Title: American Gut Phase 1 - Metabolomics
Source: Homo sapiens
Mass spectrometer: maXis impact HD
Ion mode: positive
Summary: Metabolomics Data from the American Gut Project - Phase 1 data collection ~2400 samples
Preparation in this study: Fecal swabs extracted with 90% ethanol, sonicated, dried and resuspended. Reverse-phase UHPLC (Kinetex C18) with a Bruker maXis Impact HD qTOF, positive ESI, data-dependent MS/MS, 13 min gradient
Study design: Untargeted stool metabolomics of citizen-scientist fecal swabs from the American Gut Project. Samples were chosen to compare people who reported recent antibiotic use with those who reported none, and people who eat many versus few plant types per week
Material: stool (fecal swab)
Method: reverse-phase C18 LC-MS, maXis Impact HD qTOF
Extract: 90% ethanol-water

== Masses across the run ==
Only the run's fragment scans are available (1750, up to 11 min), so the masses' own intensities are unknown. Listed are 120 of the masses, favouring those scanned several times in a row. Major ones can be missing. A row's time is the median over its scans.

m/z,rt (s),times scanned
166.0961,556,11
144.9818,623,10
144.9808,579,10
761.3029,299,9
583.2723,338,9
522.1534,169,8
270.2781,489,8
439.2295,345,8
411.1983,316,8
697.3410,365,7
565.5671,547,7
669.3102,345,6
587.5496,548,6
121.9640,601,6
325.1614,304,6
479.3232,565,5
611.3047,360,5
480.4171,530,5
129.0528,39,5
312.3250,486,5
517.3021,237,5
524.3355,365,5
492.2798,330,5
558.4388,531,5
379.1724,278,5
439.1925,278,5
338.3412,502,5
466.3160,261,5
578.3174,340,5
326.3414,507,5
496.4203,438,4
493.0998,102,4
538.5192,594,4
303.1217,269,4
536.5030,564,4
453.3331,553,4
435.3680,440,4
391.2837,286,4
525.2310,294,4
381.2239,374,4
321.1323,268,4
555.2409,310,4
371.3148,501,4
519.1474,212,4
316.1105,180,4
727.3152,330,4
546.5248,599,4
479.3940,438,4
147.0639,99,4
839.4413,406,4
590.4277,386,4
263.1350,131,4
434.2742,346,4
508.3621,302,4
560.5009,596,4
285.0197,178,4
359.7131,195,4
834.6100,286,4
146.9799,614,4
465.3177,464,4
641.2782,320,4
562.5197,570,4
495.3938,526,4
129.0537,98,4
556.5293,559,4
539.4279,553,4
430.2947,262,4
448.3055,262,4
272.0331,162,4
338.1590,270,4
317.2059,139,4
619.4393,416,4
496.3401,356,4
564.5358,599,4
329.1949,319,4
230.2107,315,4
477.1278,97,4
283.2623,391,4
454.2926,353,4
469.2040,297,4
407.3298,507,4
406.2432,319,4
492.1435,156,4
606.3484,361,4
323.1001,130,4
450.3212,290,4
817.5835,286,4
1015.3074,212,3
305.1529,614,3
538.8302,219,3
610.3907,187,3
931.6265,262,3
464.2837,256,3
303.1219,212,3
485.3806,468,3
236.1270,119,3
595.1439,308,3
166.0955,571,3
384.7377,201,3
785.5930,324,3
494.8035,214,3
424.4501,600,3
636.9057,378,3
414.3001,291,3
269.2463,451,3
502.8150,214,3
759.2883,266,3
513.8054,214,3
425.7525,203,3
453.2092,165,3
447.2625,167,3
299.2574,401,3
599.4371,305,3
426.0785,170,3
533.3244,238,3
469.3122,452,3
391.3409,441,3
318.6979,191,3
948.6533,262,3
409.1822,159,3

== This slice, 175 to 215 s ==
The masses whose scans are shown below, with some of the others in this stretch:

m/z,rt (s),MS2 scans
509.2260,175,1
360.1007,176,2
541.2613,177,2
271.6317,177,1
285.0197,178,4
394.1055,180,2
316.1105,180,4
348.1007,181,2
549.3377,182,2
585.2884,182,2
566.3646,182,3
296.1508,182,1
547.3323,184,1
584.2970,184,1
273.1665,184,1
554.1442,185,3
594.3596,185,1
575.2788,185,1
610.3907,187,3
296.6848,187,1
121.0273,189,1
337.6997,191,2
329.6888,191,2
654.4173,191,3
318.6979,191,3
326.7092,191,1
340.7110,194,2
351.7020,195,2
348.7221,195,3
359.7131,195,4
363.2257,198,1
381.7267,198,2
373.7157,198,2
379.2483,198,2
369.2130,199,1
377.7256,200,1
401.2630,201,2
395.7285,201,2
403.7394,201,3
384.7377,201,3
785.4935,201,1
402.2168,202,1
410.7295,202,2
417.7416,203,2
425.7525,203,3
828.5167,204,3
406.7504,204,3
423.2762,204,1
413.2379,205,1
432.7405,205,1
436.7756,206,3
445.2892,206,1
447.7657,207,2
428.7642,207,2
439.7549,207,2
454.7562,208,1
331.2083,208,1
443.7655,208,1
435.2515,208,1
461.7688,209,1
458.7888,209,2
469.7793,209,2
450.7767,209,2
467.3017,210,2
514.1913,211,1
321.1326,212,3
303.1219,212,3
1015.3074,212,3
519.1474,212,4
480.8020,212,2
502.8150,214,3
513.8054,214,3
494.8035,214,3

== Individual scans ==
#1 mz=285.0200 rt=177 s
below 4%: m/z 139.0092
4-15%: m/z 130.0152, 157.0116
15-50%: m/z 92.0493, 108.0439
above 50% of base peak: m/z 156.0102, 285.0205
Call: Sulfachloropyridazine, Nc1ccc(S(=O)(=O)Nc2ccc(Cl)nn2)cc1; C10H9ClN4O2S, [M+H]+. No standard was run.
Ranked candidates for C10H9ClN4O2S [M+H]+: Sulfachloropyridazine, Nc1ccc(S(=O)(=O)Nc2ccc(Cl)nn2)cc1 0.91; Sulfaclozine, Nc1ccc(S(=O)(=O)Nc2cncc(Cl)n2)cc1 0.04; something else 0.05
Fragment ions: 92.0493: C6H6N+ from *c1ccc(N)cc1; 108.0439: C6H6NO+ loss of C4H4ClN3OS; 130.0152: C4H5ClN3+ from *Nc1ccc(Cl)nn1; 156.0102: C6H6NO2S+ from *S(=O)(=O)c1ccc(N)cc1; 285.0205: precursor

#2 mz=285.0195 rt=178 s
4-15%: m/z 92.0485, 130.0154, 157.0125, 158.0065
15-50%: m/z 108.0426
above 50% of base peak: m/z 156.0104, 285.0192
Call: Sulfachloropyridazine, Nc1ccc(S(=O)(=O)Nc2ccc(Cl)nn2)cc1; C10H9ClN4O2S, [M+H]+. No standard was run. Likely class: Benzene and substituted derivatives.
Ranked candidates for C10H9ClN4O2S [M+H]+: Sulfachloropyridazine, Nc1ccc(S(=O)(=O)Nc2ccc(Cl)nn2)cc1 0.91; Sulfaclozine, Nc1ccc(S(=O)(=O)Nc2cncc(Cl)n2)cc1 0.04; something else 0.05
Fragment ions: 92.0485: C6H6N+ from *c1ccc(N)cc1; 130.0154: C4H5ClN3+ from *Nc1ccc(Cl)nn1; 156.0104: C6H6NO2S+ from *S(=O)(=O)c1ccc(N)cc1; 285.0192: precursor

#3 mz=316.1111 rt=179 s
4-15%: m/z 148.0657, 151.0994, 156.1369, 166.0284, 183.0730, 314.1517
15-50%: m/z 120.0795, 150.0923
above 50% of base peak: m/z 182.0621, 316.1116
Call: [M+H]+ of C16H17N3O2S, probably 5-O-Desmethyl Omeprazole Sulfide, COc1c(C)cnc(CSc2nc3ccc(O)cc3[nH]2)c1C.
Ranked candidates for C16H17N3O2S [M+H]+: 5-O-Desmethyl Omeprazole Sulfide, COc1c(C)cnc(CSc2nc3ccc(O)cc3[nH]2)c1C 0.70; something else 0.30
Fragment ions: 120.0795: C8H10N+ loss of C8H8N2O2S; 182.0621: C9H12NOS+ from *SCc1ncc(C)c(OC)c1C; 316.1116: precursor

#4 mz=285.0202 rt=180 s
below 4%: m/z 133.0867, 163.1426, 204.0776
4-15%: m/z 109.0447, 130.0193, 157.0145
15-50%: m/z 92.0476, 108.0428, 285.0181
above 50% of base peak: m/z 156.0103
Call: Tentative: Sulfachloropyridazine (C10H9ClN4O2S, [M+H]+), Nc1ccc(S(=O)(=O)Nc2ccc(Cl)nn2)cc1, or a close isomer. Ambiguous: Sulfaclozine (Nc1ccc(S(=O)(=O)Nc2cncc(Cl)n2)cc1) fits too.
Fragment ions: 92.0476: C6H6N+ loss of C4H4ClN3O2S; 108.0428: C6H6NO+ loss of C4H4ClN3OS; 156.0103: C6H6NO2S+ loss of C4H4ClN3; 285.0181: precursor

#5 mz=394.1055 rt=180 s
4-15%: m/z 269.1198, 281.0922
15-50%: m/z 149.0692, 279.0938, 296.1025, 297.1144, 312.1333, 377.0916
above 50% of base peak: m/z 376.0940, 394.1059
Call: Losses from the precursor: H2O to 376.0940. Candidate ion formulas, none certain: C17H20N3O6S+, score 0.48; C15H19F3N3O4S+, score 0.46. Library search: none.

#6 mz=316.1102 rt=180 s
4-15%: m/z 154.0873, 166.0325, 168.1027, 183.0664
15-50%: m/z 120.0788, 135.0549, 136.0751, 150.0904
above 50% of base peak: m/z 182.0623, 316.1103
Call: [M+H]+ of C16H17N3O2S, probably 5-O-Desmethyl Omeprazole Sulfide, COc1c(C)cnc(CSc2nc3ccc(O)cc3[nH]2)c1C.
Ranked candidates for C16H17N3O2S [M+H]+: 5-O-Desmethyl Omeprazole Sulfide, COc1c(C)cnc(CSc2nc3ccc(O)cc3[nH]2)c1C 0.72; something else 0.28
Fragment ions: 120.0788: C8H10N+ loss of C8H8N2O2S; 135.0549: C7H7N2O+ from *c1nc2ccc(O)cc2[nH]1; 136.0751: C8H10NO+ from *c1ncc(C)c(OC)c1C; 150.0904: C9H12NO+ from *Cc1ncc(C)c(OC)c1C; 182.0623: C9H12NOS+ from *SCc1ncc(C)c(OC)c1C; 316.1103: precursor

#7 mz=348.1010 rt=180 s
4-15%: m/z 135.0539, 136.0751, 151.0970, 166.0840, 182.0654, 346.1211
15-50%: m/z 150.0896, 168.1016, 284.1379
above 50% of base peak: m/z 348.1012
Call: Best ion formula, uncertain: C16H18N3O4S+.
Fragment ions: 135.0539: C7H7N2O+; 136.0751: C8H10NO+; 150.0896: C9H12NO+ loss of C7H6N2O3S; 166.0840: C9H12NO2+ loss of C7H6N2O2S; 168.1016: C9H14NO2+ loss of C7H4N2O2S; 284.1379: C16H18N3O2+ loss of O2S; 348.1012: precursor

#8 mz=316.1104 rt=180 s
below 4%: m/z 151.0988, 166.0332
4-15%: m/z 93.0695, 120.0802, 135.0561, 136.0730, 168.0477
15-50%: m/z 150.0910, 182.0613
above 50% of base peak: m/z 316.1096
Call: [M+H]+ of C16H17N3O2S, probably 5-O-Desmethyl Omeprazole Sulfide, COc1c(C)cnc(CSc2nc3ccc(O)cc3[nH]2)c1C. Likely class: Benzimidazoles.
Ranked candidates for C16H17N3O2S [M+H]+: 5-O-Desmethyl Omeprazole Sulfide, COc1c(C)cnc(CSc2nc3ccc(O)cc3[nH]2)c1C 0.70; something else 0.30
Fragment ions: 93.0695: C7H9+; 120.0802: C8H10N+ loss of C8H8N2O2S; 150.0910: C9H12NO+ from *Cc1ncc(C)c(OC)c1C; 168.0477: C8H10NOS+ loss of C8H8N2O; 182.0613: C9H12NOS+ from *SCc1ncc(C)c(OC)c1C; 316.1096: precursor

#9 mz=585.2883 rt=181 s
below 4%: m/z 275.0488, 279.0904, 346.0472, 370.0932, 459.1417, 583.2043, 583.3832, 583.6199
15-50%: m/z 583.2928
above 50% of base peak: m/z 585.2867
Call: Best ion formula, uncertain: C24H50KO13+. This ion alone may not settle the call.

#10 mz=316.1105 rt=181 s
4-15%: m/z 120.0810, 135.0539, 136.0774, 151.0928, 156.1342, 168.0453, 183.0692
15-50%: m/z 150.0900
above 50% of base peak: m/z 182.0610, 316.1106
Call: Likely formula C16H17N3O2S ([M+H]+, ion C16H18N3O2S+). Likely class: Benzimidazoles.
Ranked candidates for C16H17N3O2S [M+H]+: 5-O-Desmethyl Omeprazole Sulfide, COc1c(C)cnc(CSc2nc3ccc(O)cc3[nH]2)c1C 0.48; Omeprazole 4-desmethylthioether, COc1ccc2nc(SCc3[nH]cc(C)c(=O)c3C)[nH]c2c1 0.08; something else 0.44
Fragment ions: 120.0810: C8H10N+ loss of C8H8N2O2S; 135.0539: C7H7N2O+ loss of C9H11NOS; 150.0900: C9H12NO+ loss of C7H6N2OS; 168.0453: C8H10NOS+ loss of C8H8N2O; 182.0610: C9H12NOS+ loss of C7H6N2O; 316.1106: precursor

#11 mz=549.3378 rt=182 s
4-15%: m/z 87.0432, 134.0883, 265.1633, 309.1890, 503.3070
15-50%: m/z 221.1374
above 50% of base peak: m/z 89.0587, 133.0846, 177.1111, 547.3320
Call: By mass alone: 89.0587 C4H9O2+, 87.0432 C4H7O2+. Possible markers: 89.0587 (polyethylene glycol unit). Formula: undetermined. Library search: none.

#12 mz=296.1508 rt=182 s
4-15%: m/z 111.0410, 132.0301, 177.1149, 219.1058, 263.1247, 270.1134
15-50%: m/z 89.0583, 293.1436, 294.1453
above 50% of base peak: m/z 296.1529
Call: By mass alone: 89.0583 C4H9O2+. Possible markers: 89.0583 (polyethylene glycol unit). Formula: undetermined. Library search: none.

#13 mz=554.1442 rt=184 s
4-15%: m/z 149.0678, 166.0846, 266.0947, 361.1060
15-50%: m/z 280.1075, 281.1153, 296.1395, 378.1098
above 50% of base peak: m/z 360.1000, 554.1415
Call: Likely formula C23H27N3O11S ([M+H]+, ion C23H28N3O11S+).
Fragment ions: 166.0846: C9H12NO2+; 378.1098: C17H20N3O5S+ loss of C6H8O6; 554.1415: precursor

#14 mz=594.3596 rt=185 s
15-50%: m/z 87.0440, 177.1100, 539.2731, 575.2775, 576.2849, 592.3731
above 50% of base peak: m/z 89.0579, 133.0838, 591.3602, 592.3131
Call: By mass alone: 89.0579 C4H9O2+, 87.0440 C4H7O2+. Possible markers: 89.0579 (polyethylene glycol unit). Formula: undetermined. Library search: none.

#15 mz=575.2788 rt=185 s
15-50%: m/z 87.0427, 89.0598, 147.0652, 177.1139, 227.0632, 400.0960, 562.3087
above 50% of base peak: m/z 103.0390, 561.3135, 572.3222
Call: By mass alone: 89.0598 C4H9O2+, 87.0427 C4H7O2+. Possible markers: 89.0598 (polyethylene glycol unit). Formula: undetermined. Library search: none.

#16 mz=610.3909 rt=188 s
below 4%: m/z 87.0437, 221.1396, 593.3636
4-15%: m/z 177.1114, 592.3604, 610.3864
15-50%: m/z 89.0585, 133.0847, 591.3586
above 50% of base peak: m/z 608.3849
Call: Best ion formula, uncertain: C26H58NO14+. What was isolated is the M+2 isotope of that ion.

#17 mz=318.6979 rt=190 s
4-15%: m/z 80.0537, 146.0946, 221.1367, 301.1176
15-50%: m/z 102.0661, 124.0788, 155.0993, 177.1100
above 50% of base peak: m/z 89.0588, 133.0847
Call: By mass alone: 89.0588 C4H9O2+. Possible markers: 89.0588 (polyethylene glycol unit). Formula: undetermined. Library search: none.

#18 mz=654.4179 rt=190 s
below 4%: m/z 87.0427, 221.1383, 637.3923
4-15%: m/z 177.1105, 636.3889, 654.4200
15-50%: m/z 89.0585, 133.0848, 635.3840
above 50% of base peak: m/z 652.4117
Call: [M+NH4]+ of C28H58O15, probably HO-PEG14-OH, OCCOCCOCCOCCOCCOCCOCCOCCOCCOCCOCCOCCOCCOCCO. What was isolated is the M+2 isotope of that ion.

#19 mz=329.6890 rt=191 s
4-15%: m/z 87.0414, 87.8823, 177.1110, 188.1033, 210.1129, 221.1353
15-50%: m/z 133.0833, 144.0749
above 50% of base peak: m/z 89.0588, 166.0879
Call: By mass alone: 89.0588 C4H9O2+. Possible markers: 89.0588 (polyethylene glycol unit). Formula: undetermined. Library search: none.

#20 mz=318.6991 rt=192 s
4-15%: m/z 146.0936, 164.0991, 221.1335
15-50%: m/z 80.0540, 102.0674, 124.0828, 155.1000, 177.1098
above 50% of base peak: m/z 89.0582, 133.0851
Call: By mass alone: 89.0582 C4H9O2+. Possible markers: 89.0582 (polyethylene glycol unit). Formula: undetermined. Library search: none.

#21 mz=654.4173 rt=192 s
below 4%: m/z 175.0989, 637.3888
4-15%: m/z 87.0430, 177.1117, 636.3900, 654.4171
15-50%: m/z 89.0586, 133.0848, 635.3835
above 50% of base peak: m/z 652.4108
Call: [M+NH4]+ of C28H58O15; best candidate, uncertain: HO-PEG14-OH, OCCOCCOCCOCCOCCOCCOCCOCCOCCOCCOCCOCCOCCOCCO. What was isolated is the M+2 isotope of that ion.

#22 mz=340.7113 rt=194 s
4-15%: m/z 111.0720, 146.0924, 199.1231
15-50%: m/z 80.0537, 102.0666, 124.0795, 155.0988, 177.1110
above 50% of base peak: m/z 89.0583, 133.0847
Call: By mass alone: 89.0583 C4H9O2+. Possible markers: 89.0583 (polyethylene glycol unit). Formula: undetermined. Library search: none.

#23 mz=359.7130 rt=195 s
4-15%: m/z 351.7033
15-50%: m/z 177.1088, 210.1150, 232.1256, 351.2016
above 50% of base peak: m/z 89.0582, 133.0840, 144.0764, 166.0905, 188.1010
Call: By mass alone: 89.0582 C4H9O2+. Possible markers: 89.0582 (polyethylene glycol unit). Formula: undetermined. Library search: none.

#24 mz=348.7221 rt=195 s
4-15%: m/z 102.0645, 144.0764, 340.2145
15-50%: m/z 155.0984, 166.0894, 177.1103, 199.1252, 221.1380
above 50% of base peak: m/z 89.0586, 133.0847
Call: By mass alone: 102.0645 C3H8N3O+, 89.0586 C4H9O2+. Possible markers: 89.0586 (polyethylene glycol unit). Formula: undetermined. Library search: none.

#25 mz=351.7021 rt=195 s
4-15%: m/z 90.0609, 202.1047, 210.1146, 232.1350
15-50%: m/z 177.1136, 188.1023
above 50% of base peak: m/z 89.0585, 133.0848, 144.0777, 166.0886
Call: By mass alone: 89.0585 C4H9O2+. Possible markers: 89.0585 (polyethylene glycol unit). Formula: undetermined. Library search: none.

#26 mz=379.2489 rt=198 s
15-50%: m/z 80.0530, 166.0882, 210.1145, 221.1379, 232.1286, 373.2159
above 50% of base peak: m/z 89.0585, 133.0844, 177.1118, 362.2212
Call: Best ion formula, uncertain: C22H35O5+. This scan alone may not settle the call.

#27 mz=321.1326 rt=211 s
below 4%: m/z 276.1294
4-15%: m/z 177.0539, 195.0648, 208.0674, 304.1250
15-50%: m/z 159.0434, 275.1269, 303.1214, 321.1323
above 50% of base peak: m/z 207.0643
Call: mycophenolic acid, C17H20O6, [M+H]+, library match (level 2). SMILES c12c(O)c(CC=C(C)CCC(=O)O)c(OC)c(C)c1COC2=O.
Fragment ions: 159.0434: C10H7O2+ loss of C7H14O4; 177.0539: C10H9O3+ loss of C7H12O3; 195.0648: C10H11O4+ from *c1c(O)c2c(c(C)c1OC)COC2=O; 207.0643: C11H11O4+ from *Cc1c(O)c2c(c(C)c1OC)COC2=O; 275.1269: C16H19O4+ loss of CH2O2; 303.1214: C17H19O5+ loss of H2O; 321.1323: precursor

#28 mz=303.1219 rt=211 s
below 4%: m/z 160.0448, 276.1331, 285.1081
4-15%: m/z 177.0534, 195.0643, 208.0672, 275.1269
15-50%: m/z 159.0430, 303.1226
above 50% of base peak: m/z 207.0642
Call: Appears at about the same time as scan 27, and together they fit one molecule, C17H20O6, as [M+H]+ there and [M+H-H2O]+ here. mycophenolic acid, COc1c(C)c2c(c(O)c1CC=C(C)CCC(=O)O)C(=O)OC2 or a close isomer (C17H20O6, [M+H-H2O]+).
Ranked candidates for C17H20O6 [M+H-H2O]+: mycophenolic acid, COc1c(C)c2c(c(O)c1CC=C(C)CCC(=O)O)C(=O)OC2 0.43; COc1c(C)c2c(c(O)c1CC=C(C)CCC(=O)O)CC(=O)O2 0.03; something else 0.54
Fragment ions: 159.0430: C10H7O2+ loss of C7H12O3; 177.0534: C10H9O3+ loss of C7H10O2; 195.0643: C10H11O4+ loss of C7H8O; 207.0642: C11H11O4+ loss of C6H8O; 275.1269: C16H19O4+ loss of CO; 303.1226: precursor

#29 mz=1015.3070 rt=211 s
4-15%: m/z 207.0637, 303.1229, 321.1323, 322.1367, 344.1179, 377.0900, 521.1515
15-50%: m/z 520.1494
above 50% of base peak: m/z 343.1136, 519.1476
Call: Composition C46H56NaO24+; not identified further. Likely class: Organooxygen compounds.
Fragment ions: 207.0637: C11H11O4+; 303.1229: C17H19O5+; 321.1323: C17H21O6+

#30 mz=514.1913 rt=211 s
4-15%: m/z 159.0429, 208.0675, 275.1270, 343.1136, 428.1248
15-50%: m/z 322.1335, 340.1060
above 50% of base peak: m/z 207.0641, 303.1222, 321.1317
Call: [M+NH4]+ of C23H28O12; a weak lead is mycophenolic acid acyl glucuronide, COc1c(C)c2c(c(O)c1CC=C(C)CCC(=O)OC1OC(C(=O)O)C(O)C(O)C1O)C(=O)OC2 or something close to it.
Fragment ions: 159.0429: C10H7O2+; 207.0641: C11H11O4+; 275.1270: C16H19O4+; 303.1222: C17H19O5+; 321.1317: C17H21O6+ loss of C6H11NO6

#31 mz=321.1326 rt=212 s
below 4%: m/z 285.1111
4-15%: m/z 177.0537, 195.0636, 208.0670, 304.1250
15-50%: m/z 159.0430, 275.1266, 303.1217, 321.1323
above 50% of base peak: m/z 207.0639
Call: [M+H]+, C17H20O6, COc1c(C)c2c(c(O)c1CC=C(C)CCC(=O)O)C(=O)OC2, mycophenolic acid [level 2].
Fragment ions: 159.0430: C10H7O2+ loss of C7H14O4; 177.0537: C10H9O3+ loss of C7H12O3; 195.0636: C10H11O4+ from *c1c(O)c2c(c(C)c1OC)COC2=O; 207.0639: C11H11O4+ from *Cc1c(O)c2c(c(C)c1OC)COC2=O; 275.1266: C16H19O4+ loss of CH2O2; 285.1111: C17H17O4+ loss of 2 H2O; 303.1217: C17H19O5+ loss of H2O; 321.1323: precursor

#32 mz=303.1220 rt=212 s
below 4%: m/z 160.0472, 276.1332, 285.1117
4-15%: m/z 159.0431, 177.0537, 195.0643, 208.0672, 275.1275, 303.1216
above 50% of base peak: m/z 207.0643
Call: Appears at about the same time as scan 27, and the two masses fit one molecule, C17H20O6, as [M+H]+ there and [M+H-H2O]+ here. So this ion is probably C17H19O5+.
Fragment ions: 159.0431: C10H7O2+ loss of C7H12O3; 177.0537: C10H9O3+ loss of C7H10O2; 195.0643: C10H11O4+ loss of C7H8O; 207.0643: C11H11O4+ loss of C6H8O; 275.1275: C16H19O4+ loss of CO; 303.1216: precursor

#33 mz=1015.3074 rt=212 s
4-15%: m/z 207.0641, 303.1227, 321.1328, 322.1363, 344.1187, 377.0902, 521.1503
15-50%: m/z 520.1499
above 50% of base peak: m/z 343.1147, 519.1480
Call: Appears at about the same time as scan 30, and together they fit one molecule, C23H28O12, as [M+NH4]+ there and [2M+Na]+ here. That would make the ion C46H56NaO24+.
Fragment ions: 207.0641: C11H11O4+; 303.1227: C17H19O5+; 321.1328: C17H21O6+

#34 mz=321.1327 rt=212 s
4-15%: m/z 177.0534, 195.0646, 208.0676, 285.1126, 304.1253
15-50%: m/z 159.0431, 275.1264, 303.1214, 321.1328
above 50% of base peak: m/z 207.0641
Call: mycophenolic acid, C17H20O6, [M+H]+, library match (level 2). SMILES c12c(C)c(OC)c(CC=C(C)CCC(=O)O)c(O)c1C(=O)OC2.
Fragment ions: 159.0431: C10H7O2+ loss of C7H14O4; 177.0534: C10H9O3+ loss of C7H12O3; 195.0646: C10H11O4+ from *c1c(O)c2c(c(C)c1OC)COC2=O; 207.0641: C11H11O4+ from *Cc1c(O)c2c(c(C)c1OC)COC2=O; 275.1264: C16H19O4+ loss of CH2O2; 285.1126: C17H17O4+ loss of 2 H2O; 303.1214: C17H19O5+ loss of H2O; 321.1328: precursor

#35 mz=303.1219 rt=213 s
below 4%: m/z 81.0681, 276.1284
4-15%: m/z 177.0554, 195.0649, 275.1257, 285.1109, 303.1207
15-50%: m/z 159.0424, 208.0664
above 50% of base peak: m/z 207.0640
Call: Comes out with scan 27, and together they fit one molecule, C17H20O6, as [M+H]+ there and [M+H-H2O]+ here. mycophenolic acid, COc1c(C)c2c(c(O)c1CC=C(C)CCC(=O)O)C(=O)OC2 or a close isomer (C17H20O6, [M+H-H2O]+).
Ranked candidates for C17H20O6 [M+H-H2O]+: mycophenolic acid, COc1c(C)c2c(c(O)c1CC=C(C)CCC(=O)O)C(=O)OC2 0.43; COc1c(C)c2c(c(O)c1CC=C(C)CCC(=O)O)CC(=O)O2 0.03; something else 0.54
Fragment ions: 159.0424: C10H7O2+ loss of C7H12O3; 195.0649: C10H11O4+ loss of C7H8O; 207.0640: C11H11O4+ loss of C6H8O; 275.1257: C16H19O4+ loss of CO; 285.1109: C17H17O4+ loss of H2O; 303.1207: precursor

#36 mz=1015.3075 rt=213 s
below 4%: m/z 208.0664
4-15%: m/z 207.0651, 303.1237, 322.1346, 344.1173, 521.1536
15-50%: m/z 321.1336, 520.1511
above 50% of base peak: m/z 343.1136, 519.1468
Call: Comes out with scan 30, and the two masses fit one molecule, C23H28O12, as [M+NH4]+ there and [2M+Na]+ here. So this ion is probably C46H56NaO24+.
Fragment ions: 207.0651: C11H11O4+; 321.1336: C17H21O6+

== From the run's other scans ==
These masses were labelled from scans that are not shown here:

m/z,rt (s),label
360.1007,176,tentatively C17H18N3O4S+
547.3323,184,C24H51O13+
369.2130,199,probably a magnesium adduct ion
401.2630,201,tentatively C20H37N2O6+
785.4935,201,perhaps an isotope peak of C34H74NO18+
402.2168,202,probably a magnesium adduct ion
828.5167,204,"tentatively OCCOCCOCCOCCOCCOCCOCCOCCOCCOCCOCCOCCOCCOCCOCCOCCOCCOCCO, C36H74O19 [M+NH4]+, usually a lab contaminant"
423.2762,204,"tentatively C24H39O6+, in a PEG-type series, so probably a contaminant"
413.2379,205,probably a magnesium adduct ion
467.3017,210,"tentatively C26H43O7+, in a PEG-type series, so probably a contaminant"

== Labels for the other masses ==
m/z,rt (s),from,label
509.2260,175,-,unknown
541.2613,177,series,"likely a PEG-type polymer or detergent, in a series with steps of C2H4O"
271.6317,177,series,"likely a PEG-type polymer or detergent, in a series with steps of C2H4O"
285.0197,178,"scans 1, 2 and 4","Sulfachloropyridazine, C10H9ClN4O2S [M+H]+, often an added standard"
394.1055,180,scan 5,unknown
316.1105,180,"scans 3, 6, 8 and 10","likely 5-O-Desmethyl Omeprazole Sulfide, C16H17N3O2S [M+H]+"
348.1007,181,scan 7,tentatively C16H18N3O4S+
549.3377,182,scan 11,unknown
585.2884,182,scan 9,"tentatively C24H50KO13+, in a PEG-type series, so probably a contaminant"
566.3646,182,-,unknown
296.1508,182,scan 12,unknown
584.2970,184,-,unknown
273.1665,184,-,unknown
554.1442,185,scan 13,probably C23H27N3O11S [M+H]+
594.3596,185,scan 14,unknown
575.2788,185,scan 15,unknown
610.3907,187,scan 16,perhaps an isotope peak of C26H58NO14+
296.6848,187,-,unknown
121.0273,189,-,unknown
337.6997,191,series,"likely a PEG-type polymer or detergent, in a series with steps of C2H4O"
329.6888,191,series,"likely a PEG-type polymer or detergent, in a series with steps of C2H4O"
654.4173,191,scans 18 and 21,perhaps an isotope peak of C28H62NO15+
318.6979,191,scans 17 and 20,unknown
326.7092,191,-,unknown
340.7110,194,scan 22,unknown
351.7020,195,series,"likely a PEG-type polymer or detergent, in a series with steps of C2H4O"
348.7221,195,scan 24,unknown
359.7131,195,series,"likely a PEG-type polymer or detergent, in a series with steps of C2H4O"
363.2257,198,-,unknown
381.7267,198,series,"likely a PEG-type polymer or detergent, in a series with steps of C2H4O"
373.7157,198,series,"likely a PEG-type polymer or detergent, in a series with steps of C2H4O"
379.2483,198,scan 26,"tentatively C22H35O5+, in a PEG-type series, so probably a contaminant"
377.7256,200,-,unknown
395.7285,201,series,"likely a PEG-type polymer or detergent, in a series with steps of C2H4O"
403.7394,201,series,"likely a PEG-type polymer or detergent, in a series with steps of C2H4O"
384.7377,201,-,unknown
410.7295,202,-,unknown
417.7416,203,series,"likely a PEG-type polymer or detergent, in a series with steps of C2H4O"
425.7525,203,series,"likely a PEG-type polymer or detergent, in a series with steps of C2H4O"
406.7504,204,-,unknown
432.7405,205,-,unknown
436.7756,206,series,"likely a PEG-type polymer or detergent, in a series with steps of C2H4O"
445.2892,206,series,"likely a PEG-type polymer or detergent, in a series with steps of C2H4O"
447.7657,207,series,"likely a PEG-type polymer or detergent, in a series with steps of C2H4O"
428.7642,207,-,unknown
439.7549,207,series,"likely a PEG-type polymer or detergent, in a series with steps of C2H4O"
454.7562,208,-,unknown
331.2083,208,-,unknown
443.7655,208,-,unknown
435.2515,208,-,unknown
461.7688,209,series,"likely a PEG-type polymer or detergent, in a series with steps of C2H4O"
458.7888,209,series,"likely a PEG-type polymer or detergent, in a series with steps of C2H4O"
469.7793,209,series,"likely a PEG-type polymer or detergent, in a series with steps of C2H4O"
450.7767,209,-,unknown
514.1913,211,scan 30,"tentatively mycophenolic acid acyl glucuronide or an isomer, C23H28O12 [M+NH4]+"
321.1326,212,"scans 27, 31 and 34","putatively mycophenolic acid, C17H20O6 [M+H]+"
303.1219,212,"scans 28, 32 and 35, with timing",probably [M+H-H2O]+ of the molecule that gives 321.1326 (putatively mycophenolic acid)
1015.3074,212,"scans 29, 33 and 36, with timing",probably [2M+Na]+ of the molecule that gives 514.1913 (tentatively mycophenolic acid acyl glucuronide or an isomer)
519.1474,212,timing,probably [M+Na]+ of the molecule that gives 514.1913 (tentatively mycophenolic acid acyl glucuronide or an isomer)
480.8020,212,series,"likely a PEG-type polymer or detergent, in a series with steps of C2H4O"
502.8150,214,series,"likely a PEG-type polymer or detergent, in a series with steps of C2H4O"
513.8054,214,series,"likely a PEG-type polymer or detergent, in a series with steps of C2H4O"
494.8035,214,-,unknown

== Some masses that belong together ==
- At 211 s, 3 masses probably come from one molecule, tentatively mycophenolic acid acyl glucuronide or an isomer (C23H28O12): 514.1913 [M+NH4]+, 519.1474 [M+Na]+ and 1015.3074 [2M+Na]+.
- At 212 s, 2 masses probably come from one molecule, putatively mycophenolic acid (C17H20O6): 321.1326 [M+H]+ and 303.1219 [M+H-H2O]+.